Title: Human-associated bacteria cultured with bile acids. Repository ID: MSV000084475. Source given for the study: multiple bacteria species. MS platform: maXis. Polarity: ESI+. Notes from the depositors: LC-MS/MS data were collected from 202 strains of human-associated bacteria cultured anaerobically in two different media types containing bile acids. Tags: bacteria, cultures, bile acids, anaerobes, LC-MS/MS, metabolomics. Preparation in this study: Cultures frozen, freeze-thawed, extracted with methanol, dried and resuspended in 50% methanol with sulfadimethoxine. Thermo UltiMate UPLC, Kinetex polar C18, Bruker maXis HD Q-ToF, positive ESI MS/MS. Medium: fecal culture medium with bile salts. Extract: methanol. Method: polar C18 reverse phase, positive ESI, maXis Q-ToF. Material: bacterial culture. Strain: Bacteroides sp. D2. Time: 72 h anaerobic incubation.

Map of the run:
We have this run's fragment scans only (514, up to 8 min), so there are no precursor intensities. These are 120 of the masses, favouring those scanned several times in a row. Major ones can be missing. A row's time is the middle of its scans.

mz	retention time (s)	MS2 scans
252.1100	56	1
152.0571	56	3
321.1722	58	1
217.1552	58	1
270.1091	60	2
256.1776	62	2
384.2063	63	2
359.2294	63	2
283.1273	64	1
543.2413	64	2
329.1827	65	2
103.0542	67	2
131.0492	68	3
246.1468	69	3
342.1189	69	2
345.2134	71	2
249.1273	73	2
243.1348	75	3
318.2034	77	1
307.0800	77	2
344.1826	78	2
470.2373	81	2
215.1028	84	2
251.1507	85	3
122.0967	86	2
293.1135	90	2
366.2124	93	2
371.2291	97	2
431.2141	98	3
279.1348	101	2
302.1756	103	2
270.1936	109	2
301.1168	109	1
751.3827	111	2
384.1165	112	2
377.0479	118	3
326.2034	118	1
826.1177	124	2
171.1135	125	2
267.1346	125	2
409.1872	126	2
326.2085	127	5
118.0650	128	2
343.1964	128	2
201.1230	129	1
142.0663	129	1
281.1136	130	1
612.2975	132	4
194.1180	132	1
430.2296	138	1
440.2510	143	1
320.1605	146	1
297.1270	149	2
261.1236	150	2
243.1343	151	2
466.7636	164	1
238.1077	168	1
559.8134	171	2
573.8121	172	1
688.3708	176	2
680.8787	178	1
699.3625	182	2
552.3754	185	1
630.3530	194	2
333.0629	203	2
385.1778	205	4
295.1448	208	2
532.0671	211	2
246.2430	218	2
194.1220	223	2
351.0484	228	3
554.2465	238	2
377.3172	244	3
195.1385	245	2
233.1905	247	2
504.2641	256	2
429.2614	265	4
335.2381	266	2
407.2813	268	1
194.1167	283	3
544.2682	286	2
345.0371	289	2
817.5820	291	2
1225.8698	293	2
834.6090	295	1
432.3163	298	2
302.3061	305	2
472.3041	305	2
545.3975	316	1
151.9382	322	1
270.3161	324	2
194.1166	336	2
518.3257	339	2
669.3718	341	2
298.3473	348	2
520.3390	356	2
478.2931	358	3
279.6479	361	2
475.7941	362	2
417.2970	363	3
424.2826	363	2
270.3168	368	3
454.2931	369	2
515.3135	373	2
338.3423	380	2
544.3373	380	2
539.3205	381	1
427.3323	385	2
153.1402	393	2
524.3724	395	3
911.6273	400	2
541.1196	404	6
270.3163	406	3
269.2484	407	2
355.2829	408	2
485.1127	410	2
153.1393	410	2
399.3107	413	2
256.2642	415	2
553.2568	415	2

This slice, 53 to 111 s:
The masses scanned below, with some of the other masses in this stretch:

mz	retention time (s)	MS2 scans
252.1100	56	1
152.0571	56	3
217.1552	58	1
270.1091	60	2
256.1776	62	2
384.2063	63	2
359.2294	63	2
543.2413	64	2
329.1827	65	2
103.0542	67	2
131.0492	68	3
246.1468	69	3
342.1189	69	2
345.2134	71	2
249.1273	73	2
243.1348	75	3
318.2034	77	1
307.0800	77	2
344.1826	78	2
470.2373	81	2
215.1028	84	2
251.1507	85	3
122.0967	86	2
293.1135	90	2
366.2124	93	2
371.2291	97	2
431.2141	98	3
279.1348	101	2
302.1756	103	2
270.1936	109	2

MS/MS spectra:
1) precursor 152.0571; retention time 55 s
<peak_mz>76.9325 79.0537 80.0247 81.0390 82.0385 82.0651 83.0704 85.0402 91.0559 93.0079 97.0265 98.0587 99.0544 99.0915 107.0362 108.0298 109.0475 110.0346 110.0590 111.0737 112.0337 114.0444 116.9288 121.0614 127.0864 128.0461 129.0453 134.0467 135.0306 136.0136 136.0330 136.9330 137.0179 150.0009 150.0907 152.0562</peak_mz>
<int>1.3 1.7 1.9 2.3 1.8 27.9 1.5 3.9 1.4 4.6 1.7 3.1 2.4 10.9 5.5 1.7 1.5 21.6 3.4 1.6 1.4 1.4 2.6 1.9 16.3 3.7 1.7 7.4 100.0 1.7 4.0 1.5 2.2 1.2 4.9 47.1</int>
Composition C5H6N5O+; not identified further.
Assigned peaks:
m/z 93.0079 C4HN2O+ loss of CH5N3
m/z 107.0362 C4H3N4+ loss of CH3NO
m/z 110.0346 C4H4N3O+ loss of CH2N2
m/z 134.0467 C5H4N5+ loss of H2O
m/z 135.0306 C5H3N4O+ loss of NH3
m/z 152.0562 C5H6N5O+ (precursor)

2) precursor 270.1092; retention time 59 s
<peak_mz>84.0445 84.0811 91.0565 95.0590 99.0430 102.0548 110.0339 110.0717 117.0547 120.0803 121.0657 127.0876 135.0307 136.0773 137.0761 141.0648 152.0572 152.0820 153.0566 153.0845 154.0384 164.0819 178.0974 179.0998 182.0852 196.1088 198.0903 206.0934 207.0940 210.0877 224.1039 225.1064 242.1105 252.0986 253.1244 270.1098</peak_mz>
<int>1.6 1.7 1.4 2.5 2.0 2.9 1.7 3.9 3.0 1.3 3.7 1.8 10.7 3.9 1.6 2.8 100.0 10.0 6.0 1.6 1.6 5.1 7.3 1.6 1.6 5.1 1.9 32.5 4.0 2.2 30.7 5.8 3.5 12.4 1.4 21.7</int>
Tentative composition C11H16N3O5+. Another ion of the same compound would help confirm this.
Assigned peaks:
m/z 135.0307 C7H5NO2+•
m/z 152.0572 C7H8N2O2+•
m/z 152.0820 C7H10N3O+ loss of C4H6O4
m/z 164.0819 C8H10N3O+ loss of C3H6O4
m/z 178.0974 C9H12N3O+ loss of C2H4O4
m/z 196.1088 C9H14N3O2+ loss of C2H2O3
m/z 206.0934 C10H12N3O2+ loss of CH2O2 + H2O
m/z 224.1039 C10H14N3O3+ loss of CH2O2
m/z 252.0986 C11H14N3O4+ loss of H2O
m/z 270.1098 C11H16N3O5+ (precursor)

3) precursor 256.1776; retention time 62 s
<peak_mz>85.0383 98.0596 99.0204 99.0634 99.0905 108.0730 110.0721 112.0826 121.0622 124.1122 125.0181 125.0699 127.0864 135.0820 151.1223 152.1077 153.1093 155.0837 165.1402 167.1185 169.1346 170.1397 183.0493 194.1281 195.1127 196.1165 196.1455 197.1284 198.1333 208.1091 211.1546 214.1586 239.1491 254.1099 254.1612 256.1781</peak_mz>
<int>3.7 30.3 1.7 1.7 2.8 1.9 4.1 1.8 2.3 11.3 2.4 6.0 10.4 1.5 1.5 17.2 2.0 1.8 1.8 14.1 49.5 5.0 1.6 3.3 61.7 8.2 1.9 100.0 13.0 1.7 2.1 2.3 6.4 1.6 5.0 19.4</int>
Ion C11H22N5O2+, likely [M+H]+ of C11H21N5O2; structure open. Class: Carboxylic acids and derivatives.
Assigned peaks:
m/z 98.0596 C5H8NO+ loss of C6H14N4O
m/z 110.0721 C5H8N3+ loss of C6H14N2O2
m/z 124.1122 C8H14N+ loss of C3H8N4O2
m/z 127.0864 C6H11N2O+ loss of C5H11N3O
m/z 152.1077 C9H14NO+ loss of C2H8N4O
m/z 167.1185 C9H15N2O+ loss of C2H7N3O
m/z 169.1346 C9H17N2O+ loss of C2H5N3O
m/z 195.1127 C10H15N2O2+ loss of CH7N3
m/z 197.1284 C10H17N2O2+ loss of CH5N3
m/z 239.1491 C11H19N4O2+ loss of NH3
m/z 256.1781 C11H22N5O2+ (precursor)
Ranked candidates for C11H21N5O2 [M+H]+:
CC(C)C1NC(=O)C(CCCNC(=N)N)NC1=O (in silico), p=0.17
other, p=0.83

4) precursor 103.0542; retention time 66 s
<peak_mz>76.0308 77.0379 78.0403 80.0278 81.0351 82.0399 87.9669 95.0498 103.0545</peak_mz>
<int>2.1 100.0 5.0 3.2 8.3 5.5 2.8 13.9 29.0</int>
Composition C8H7+; not identified further.
Assigned peaks:
m/z 77.0379 C6H5+ loss of C2H2
m/z 103.0545 C8H7+ (precursor)

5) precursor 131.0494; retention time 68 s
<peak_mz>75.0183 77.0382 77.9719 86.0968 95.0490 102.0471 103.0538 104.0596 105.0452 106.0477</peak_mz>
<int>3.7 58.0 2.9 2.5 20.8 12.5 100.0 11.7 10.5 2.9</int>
Composition C9H7O+; not identified further.
Assigned peaks:
m/z 77.0382 C6H5+ loss of C3H2O
m/z 102.0471 C8H6+•
m/z 103.0538 C8H7+ loss of CO

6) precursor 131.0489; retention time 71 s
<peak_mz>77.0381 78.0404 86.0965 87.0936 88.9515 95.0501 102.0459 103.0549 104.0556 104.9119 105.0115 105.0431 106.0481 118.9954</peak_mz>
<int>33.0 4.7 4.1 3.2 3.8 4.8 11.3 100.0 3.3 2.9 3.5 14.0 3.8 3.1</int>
Composition C9H7O+; not identified further.
Assigned peaks:
m/z 77.0381 C6H5+ loss of C3H2O
m/z 102.0459 C8H6+•
m/z 103.0549 C8H7+ loss of CO

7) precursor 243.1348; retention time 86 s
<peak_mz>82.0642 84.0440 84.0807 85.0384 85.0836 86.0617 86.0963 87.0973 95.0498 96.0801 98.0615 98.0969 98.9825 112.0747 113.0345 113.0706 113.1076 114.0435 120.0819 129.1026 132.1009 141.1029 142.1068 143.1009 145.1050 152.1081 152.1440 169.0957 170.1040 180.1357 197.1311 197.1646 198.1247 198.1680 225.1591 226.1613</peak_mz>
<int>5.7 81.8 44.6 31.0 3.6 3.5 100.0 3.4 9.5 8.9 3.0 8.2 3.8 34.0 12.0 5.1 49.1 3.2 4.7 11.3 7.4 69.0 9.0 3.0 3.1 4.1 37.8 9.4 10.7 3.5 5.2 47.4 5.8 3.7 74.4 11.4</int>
Ion C11H19N2O4+, likely [M+H]+ of C11H18N2O4; structure open.
Assigned peaks:
m/z 82.0642 C5H8N+ loss of C6H11NO4
m/z 84.0440 C4H6NO+ loss of C7H13NO3
m/z 84.0807 C5H10N+ loss of C6H9NO4
m/z 86.0963 C5H12N+ loss of C6H7NO4
m/z 95.0498 C6H7O+ loss of C5H12N2O3
m/z 96.0801 C6H10N+ loss of C5H9NO4
m/z 98.0969 C6H12N+ loss of C5H7NO4
m/z 113.0345 C4H5N2O2+ loss of C7H14O2
m/z 113.0706 C5H9N2O+ loss of C6H10O3
m/z 113.1076 C6H13N2+ loss of C5H6O4
m/z 120.0819 C8H10N+ loss of C3H9NO4
m/z 129.1026 C6H13N2O+ loss of C5H6O3
m/z 141.1029 C7H13N2O+ loss of C4H6O3
m/z 152.1081 C9H14NO+ loss of C2H5NO3
m/z 152.1440 C10H18N+ loss of CHNO4

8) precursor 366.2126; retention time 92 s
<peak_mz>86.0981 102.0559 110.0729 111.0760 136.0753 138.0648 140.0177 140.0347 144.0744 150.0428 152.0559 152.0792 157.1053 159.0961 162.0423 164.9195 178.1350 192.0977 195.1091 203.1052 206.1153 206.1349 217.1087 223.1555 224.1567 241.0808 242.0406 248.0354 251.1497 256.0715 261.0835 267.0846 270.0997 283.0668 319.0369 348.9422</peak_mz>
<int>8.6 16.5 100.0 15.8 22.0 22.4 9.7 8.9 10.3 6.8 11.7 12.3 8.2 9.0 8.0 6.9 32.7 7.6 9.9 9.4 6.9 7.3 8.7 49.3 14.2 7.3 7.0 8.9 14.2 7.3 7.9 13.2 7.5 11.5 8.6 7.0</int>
Tentative composition C17H28N5O4+.
Assigned peaks:
m/z 102.0559 C4H8NO2+
m/z 136.0753 C8H10NO+
m/z 140.0347 C6H6NO3+
m/z 152.0559 C5H6N5O+
m/z 178.1350 C10H16N3+ loss of C7H12N2O4
m/z 192.0977 C6H14N3O4+ loss of C11H14N2
m/z 195.1091 C5H15N4O4+ loss of C12H13N
m/z 217.1087 C11H13N4O+ loss of C6H15NO3
m/z 223.1555 C11H19N4O+ loss of C6H9NO3
m/z 251.1497 C12H19N4O2+ loss of C5H9NO2
Ranked candidates for C17H27N5O4 [M+H]+:
CCC(C)C(NC(=O)C(N)Cc1cnc[nH]1)C(=O)N1CCCC1C(=O)O, p=0.22
CCC(C)C(N)C(=O)NC(Cc1cnc[nH]1)C(=O)N1CCCC1C(=O)O, p=0.08
CC(C)CC(NC(=O)C(N)Cc1cnc[nH]1)C(=O)N1CCCC1C(=O)O, p=0.07
CC(C)CC(NC(=O)C(Cc1cnc[nH]1)NC(=O)C1CCCN1)C(=O)O, p=0.05
CCC(C)C(NC(=O)C(Cc1cnc[nH]1)NC(=O)C1CCCN1)C(=O)O, p=0.04
other, p=0.54

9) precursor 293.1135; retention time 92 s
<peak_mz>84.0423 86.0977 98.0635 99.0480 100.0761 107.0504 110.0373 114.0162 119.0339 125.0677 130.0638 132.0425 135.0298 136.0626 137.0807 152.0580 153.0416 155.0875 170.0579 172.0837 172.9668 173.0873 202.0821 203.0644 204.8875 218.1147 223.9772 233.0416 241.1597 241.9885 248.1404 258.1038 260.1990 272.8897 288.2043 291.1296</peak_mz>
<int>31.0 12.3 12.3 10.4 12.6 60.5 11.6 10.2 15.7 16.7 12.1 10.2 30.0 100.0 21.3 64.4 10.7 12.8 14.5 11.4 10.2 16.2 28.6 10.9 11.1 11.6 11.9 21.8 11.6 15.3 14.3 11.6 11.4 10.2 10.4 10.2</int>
Tentative composition C14H17N2O5+.

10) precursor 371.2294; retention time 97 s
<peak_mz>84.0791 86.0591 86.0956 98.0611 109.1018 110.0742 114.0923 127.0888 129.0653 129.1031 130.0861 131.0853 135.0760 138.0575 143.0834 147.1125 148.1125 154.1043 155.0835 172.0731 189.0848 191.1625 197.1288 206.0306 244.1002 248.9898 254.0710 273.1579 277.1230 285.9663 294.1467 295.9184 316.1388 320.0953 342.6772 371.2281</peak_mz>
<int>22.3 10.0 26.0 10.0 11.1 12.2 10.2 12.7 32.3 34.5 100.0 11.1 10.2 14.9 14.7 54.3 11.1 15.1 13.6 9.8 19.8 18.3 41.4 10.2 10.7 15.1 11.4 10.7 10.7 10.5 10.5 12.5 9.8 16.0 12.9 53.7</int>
Composition C17H31N4O5+; not identified further. This scan alone may not settle the call.
Assigned peaks:
m/z 86.0956 C5H12N+
m/z 98.0611 C5H8NO+
m/z 109.1018 C8H13+
m/z 114.0923 C6H12NO+
m/z 129.0653 C5H9N2O2+
m/z 129.1031 C6H13N2O+
m/z 130.0861 C6H12NO2+
m/z 131.0853 C10H11+
m/z 135.0760 C4H11N2O3+
m/z 147.1125 C6H15N2O2+
m/z 148.1125 C10H14N+
m/z 197.1288 C10H17N2O2+ loss of C7H14N2O3
m/z 371.2281 C17H31N4O5+ (precursor)

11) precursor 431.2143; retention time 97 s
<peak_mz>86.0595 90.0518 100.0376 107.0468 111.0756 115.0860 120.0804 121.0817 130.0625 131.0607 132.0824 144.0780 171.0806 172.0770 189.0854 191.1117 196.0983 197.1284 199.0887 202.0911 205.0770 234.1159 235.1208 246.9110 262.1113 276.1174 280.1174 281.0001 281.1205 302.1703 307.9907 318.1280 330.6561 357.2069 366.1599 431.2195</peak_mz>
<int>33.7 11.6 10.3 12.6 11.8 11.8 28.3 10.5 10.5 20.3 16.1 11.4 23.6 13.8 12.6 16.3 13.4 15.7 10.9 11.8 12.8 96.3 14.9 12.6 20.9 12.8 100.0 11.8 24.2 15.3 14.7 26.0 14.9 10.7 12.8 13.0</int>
Tentative composition C18H31N4O8+. This scan alone may not settle the call.
Assigned peaks:
m/z 86.0595 C4H8NO+
m/z 115.0860 C5H11N2O+
m/z 120.0804 C8H10N+
m/z 131.0607 C8H7N2+
m/z 171.0806 C12H11O+
m/z 172.0770 C11H10NO+
m/z 196.0983 C10H14NO3+
m/z 197.1284 C10H17N2O2+
m/z 205.0770 C14H9N2+
m/z 234.1159 C16H14N2+•
m/z 276.1174 C10H18N3O6+ loss of C8H13NO2
m/z 280.1174 C14H18NO5+ loss of C4H13N3O3
m/z 302.1703 C13H24N3O5+ loss of C5H7NO3
m/z 318.1280 C12H20N3O7+ loss of C6H11NO
Ranked candidates for C18H30N4O8 [M+H]+:
CCC(C)C(N)C(=O)N1CC(O)CC1C(=O)NCC(=O)NC(CCC(=O)O)C(=O)O (in silico), p=0.10
other, p=0.90

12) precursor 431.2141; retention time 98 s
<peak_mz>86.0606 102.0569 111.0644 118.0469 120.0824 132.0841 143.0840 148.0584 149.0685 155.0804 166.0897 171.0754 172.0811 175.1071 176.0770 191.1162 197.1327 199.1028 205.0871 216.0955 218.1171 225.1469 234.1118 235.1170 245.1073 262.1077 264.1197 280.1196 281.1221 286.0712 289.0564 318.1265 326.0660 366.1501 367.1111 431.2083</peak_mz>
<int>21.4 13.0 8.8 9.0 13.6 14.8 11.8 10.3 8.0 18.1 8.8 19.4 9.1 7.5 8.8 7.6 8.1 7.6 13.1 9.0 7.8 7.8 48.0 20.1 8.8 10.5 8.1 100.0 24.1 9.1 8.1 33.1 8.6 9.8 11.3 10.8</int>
Ion C18H31N4O8+, likely [M+H]+ of C18H30N4O8; structure open. Class: Carboxylic acids and derivatives. This scan alone may not settle the call.
Assigned peaks:
m/z 86.0606 C4H8NO+
m/z 175.1071 C7H15N2O3+
m/z 197.1327 C15H17+
m/z 199.1028 C4H15N4O5+
m/z 205.0871 C12H13O3+
m/z 218.1171 C13H16NO2+
m/z 234.1118 C13H16NO3+ loss of C5H15N3O5
m/z 264.1197 C9H18N3O6+ loss of C9H13NO2
m/z 280.1196 C14H18NO5+ loss of C4H13N3O3
Ranked candidates for C18H30N4O8 [M+H]+:
CCC(C)C(N)C(=O)N1CC(O)CC1C(=O)NCC(=O)NC(CCC(=O)O)C(=O)O (in silico), p=0.12
CC(C)CC(N)C(=O)N1CC(O)CC1C(=O)NCC(=O)NC(CCC(=O)O)C(=O)O (in silico), p=0.03
other, p=0.85

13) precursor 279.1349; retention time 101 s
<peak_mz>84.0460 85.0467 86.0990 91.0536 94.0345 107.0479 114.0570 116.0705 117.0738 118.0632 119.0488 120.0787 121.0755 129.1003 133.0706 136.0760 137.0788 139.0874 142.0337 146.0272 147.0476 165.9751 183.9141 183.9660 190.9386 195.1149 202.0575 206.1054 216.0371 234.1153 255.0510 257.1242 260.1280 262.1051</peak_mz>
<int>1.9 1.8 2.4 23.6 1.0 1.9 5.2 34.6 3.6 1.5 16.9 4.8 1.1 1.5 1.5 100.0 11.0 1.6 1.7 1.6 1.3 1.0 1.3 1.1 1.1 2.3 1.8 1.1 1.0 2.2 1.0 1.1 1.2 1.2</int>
Level 3: C14H18N2O4 | [M+H]+ | tyrosyl-proline or isomer | NC(Cc1ccc(O)cc1)C(=O)N1CCCC1C(=O)O.
Assigned peaks:
m/z 91.0536 C7H7+ loss of C7H12N2O4
m/z 116.0705 C5H10NO2+ loss of C9H9NO2
m/z 119.0488 C8H7O+ loss of C6H12N2O3
m/z 136.0760 C8H10NO+ loss of C6H9NO3

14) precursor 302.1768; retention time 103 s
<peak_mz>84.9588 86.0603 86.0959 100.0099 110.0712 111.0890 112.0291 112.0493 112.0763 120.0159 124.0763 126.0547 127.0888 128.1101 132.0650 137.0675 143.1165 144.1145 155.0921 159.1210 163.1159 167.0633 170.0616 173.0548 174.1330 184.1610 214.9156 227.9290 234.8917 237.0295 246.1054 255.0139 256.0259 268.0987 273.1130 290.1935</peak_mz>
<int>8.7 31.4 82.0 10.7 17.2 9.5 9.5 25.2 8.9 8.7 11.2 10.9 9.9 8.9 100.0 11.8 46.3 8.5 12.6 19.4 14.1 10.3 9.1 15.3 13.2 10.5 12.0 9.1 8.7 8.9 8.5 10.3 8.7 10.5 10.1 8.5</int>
By mass alone: 132.0650 C5H10NO3+, 124.0763 C7H10NO+, 112.0763 C6H10NO+, 86.0959 C5H12N+, 86.0603 C4H8NO+. No confident formula. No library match.

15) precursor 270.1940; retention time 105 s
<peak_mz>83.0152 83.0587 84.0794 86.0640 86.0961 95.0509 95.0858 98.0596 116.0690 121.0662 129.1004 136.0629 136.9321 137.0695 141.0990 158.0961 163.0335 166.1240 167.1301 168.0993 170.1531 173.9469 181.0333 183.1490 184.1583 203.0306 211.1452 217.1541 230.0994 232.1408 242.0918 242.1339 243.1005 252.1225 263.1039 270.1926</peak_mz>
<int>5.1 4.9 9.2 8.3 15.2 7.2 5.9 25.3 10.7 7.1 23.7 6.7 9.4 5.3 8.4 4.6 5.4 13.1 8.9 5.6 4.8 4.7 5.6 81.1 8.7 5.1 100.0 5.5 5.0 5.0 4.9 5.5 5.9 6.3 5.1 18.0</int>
Ion C12H24N5O2+, likely [M+H]+ of C12H23N5O2; structure open. Class: Carboxylic acids and derivatives. This scan alone may not settle the call.
Assigned peaks:
m/z 86.0961 C5H12N+ loss of C7H12N4O2
m/z 95.0858 C7H11+ loss of C5H13N5O2
m/z 98.0596 C5H8NO+ loss of C7H16N4O
m/z 167.1301 C8H15N4+ loss of C4H9NO2
m/z 183.1490 C10H19N2O+ loss of C2H5N3O
m/z 211.1452 C11H19N2O2+ loss of CH5N3
m/z 270.1926 C12H24N5O2+ (precursor)
Ranked candidates for C12H23N5O2 [M+H]+:
cyclo(L-Leu-Arg), CC(C)CC1NC(=O)C(CCCNC(=N)N)NC1=O, p=0.31
CCC(C)C1NC(=O)C(CCCNC(=N)N)NC1=O (in silico), p=0.06
other, p=0.63

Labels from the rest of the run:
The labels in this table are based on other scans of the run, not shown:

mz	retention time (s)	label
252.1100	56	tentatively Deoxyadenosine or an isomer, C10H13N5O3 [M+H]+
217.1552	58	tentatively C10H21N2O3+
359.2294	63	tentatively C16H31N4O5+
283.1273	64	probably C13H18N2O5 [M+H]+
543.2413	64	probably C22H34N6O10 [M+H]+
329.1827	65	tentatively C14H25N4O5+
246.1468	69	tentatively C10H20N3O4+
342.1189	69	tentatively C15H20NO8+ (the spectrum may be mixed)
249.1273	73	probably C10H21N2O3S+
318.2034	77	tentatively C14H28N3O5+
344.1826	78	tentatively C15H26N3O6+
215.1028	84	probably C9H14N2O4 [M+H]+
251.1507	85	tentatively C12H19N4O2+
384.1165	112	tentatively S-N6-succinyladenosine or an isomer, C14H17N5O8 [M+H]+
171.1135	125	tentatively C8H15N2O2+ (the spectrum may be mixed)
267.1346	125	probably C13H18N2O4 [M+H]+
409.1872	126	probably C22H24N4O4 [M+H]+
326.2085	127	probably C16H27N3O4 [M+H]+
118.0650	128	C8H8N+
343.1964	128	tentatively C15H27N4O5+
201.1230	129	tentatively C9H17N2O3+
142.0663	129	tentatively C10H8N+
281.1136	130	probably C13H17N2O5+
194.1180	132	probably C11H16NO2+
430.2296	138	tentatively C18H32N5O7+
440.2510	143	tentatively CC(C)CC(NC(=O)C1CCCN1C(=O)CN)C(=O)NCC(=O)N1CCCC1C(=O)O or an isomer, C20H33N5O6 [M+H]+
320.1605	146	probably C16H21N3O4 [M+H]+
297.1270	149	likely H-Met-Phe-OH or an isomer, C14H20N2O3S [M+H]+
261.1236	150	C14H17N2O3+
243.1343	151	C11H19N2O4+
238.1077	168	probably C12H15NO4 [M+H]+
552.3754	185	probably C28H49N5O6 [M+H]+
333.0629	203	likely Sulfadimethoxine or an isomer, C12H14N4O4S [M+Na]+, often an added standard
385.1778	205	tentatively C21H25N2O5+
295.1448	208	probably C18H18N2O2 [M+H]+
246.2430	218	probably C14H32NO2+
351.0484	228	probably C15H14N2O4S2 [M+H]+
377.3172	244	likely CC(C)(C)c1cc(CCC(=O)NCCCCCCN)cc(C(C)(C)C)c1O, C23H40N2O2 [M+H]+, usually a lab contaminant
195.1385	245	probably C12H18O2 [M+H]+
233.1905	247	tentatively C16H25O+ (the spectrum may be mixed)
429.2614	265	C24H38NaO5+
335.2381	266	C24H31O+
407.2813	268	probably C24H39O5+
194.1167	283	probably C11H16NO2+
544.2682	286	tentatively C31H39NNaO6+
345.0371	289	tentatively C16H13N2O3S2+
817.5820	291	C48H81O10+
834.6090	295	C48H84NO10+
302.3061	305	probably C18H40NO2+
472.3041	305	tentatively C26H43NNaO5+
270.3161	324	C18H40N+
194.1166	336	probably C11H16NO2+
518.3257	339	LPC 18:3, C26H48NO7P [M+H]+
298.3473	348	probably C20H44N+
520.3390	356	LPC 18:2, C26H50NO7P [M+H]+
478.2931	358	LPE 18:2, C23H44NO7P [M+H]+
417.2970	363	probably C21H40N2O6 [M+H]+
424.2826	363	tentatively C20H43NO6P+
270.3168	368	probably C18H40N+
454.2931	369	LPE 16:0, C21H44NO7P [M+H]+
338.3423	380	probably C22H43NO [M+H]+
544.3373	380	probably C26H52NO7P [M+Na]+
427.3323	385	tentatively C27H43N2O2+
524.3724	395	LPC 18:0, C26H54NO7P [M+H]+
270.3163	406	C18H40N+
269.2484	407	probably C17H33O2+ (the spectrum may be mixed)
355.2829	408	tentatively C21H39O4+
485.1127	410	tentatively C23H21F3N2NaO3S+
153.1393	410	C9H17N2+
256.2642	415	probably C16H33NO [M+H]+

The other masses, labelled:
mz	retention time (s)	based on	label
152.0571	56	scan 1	C5H6N5O+
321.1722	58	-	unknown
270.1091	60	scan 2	tentatively C11H16N3O5+
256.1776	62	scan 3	probably C11H21N5O2 [M+H]+
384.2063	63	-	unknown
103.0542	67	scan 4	C8H7+
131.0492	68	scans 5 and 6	C9H7O+
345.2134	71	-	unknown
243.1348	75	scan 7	probably C11H18N2O4 [M+H]+
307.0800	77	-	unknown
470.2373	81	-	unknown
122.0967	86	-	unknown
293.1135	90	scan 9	tentatively C14H17N2O5+
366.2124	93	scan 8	tentatively C17H28N5O4+
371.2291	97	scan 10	probably C17H31N4O5+
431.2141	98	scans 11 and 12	probably C18H30N4O8 [M+H]+
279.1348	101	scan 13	tentatively tyrosyl-proline or an isomer, C14H18N2O4 [M+H]+
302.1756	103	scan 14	unknown
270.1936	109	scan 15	probably C12H23N5O2 [M+H]+
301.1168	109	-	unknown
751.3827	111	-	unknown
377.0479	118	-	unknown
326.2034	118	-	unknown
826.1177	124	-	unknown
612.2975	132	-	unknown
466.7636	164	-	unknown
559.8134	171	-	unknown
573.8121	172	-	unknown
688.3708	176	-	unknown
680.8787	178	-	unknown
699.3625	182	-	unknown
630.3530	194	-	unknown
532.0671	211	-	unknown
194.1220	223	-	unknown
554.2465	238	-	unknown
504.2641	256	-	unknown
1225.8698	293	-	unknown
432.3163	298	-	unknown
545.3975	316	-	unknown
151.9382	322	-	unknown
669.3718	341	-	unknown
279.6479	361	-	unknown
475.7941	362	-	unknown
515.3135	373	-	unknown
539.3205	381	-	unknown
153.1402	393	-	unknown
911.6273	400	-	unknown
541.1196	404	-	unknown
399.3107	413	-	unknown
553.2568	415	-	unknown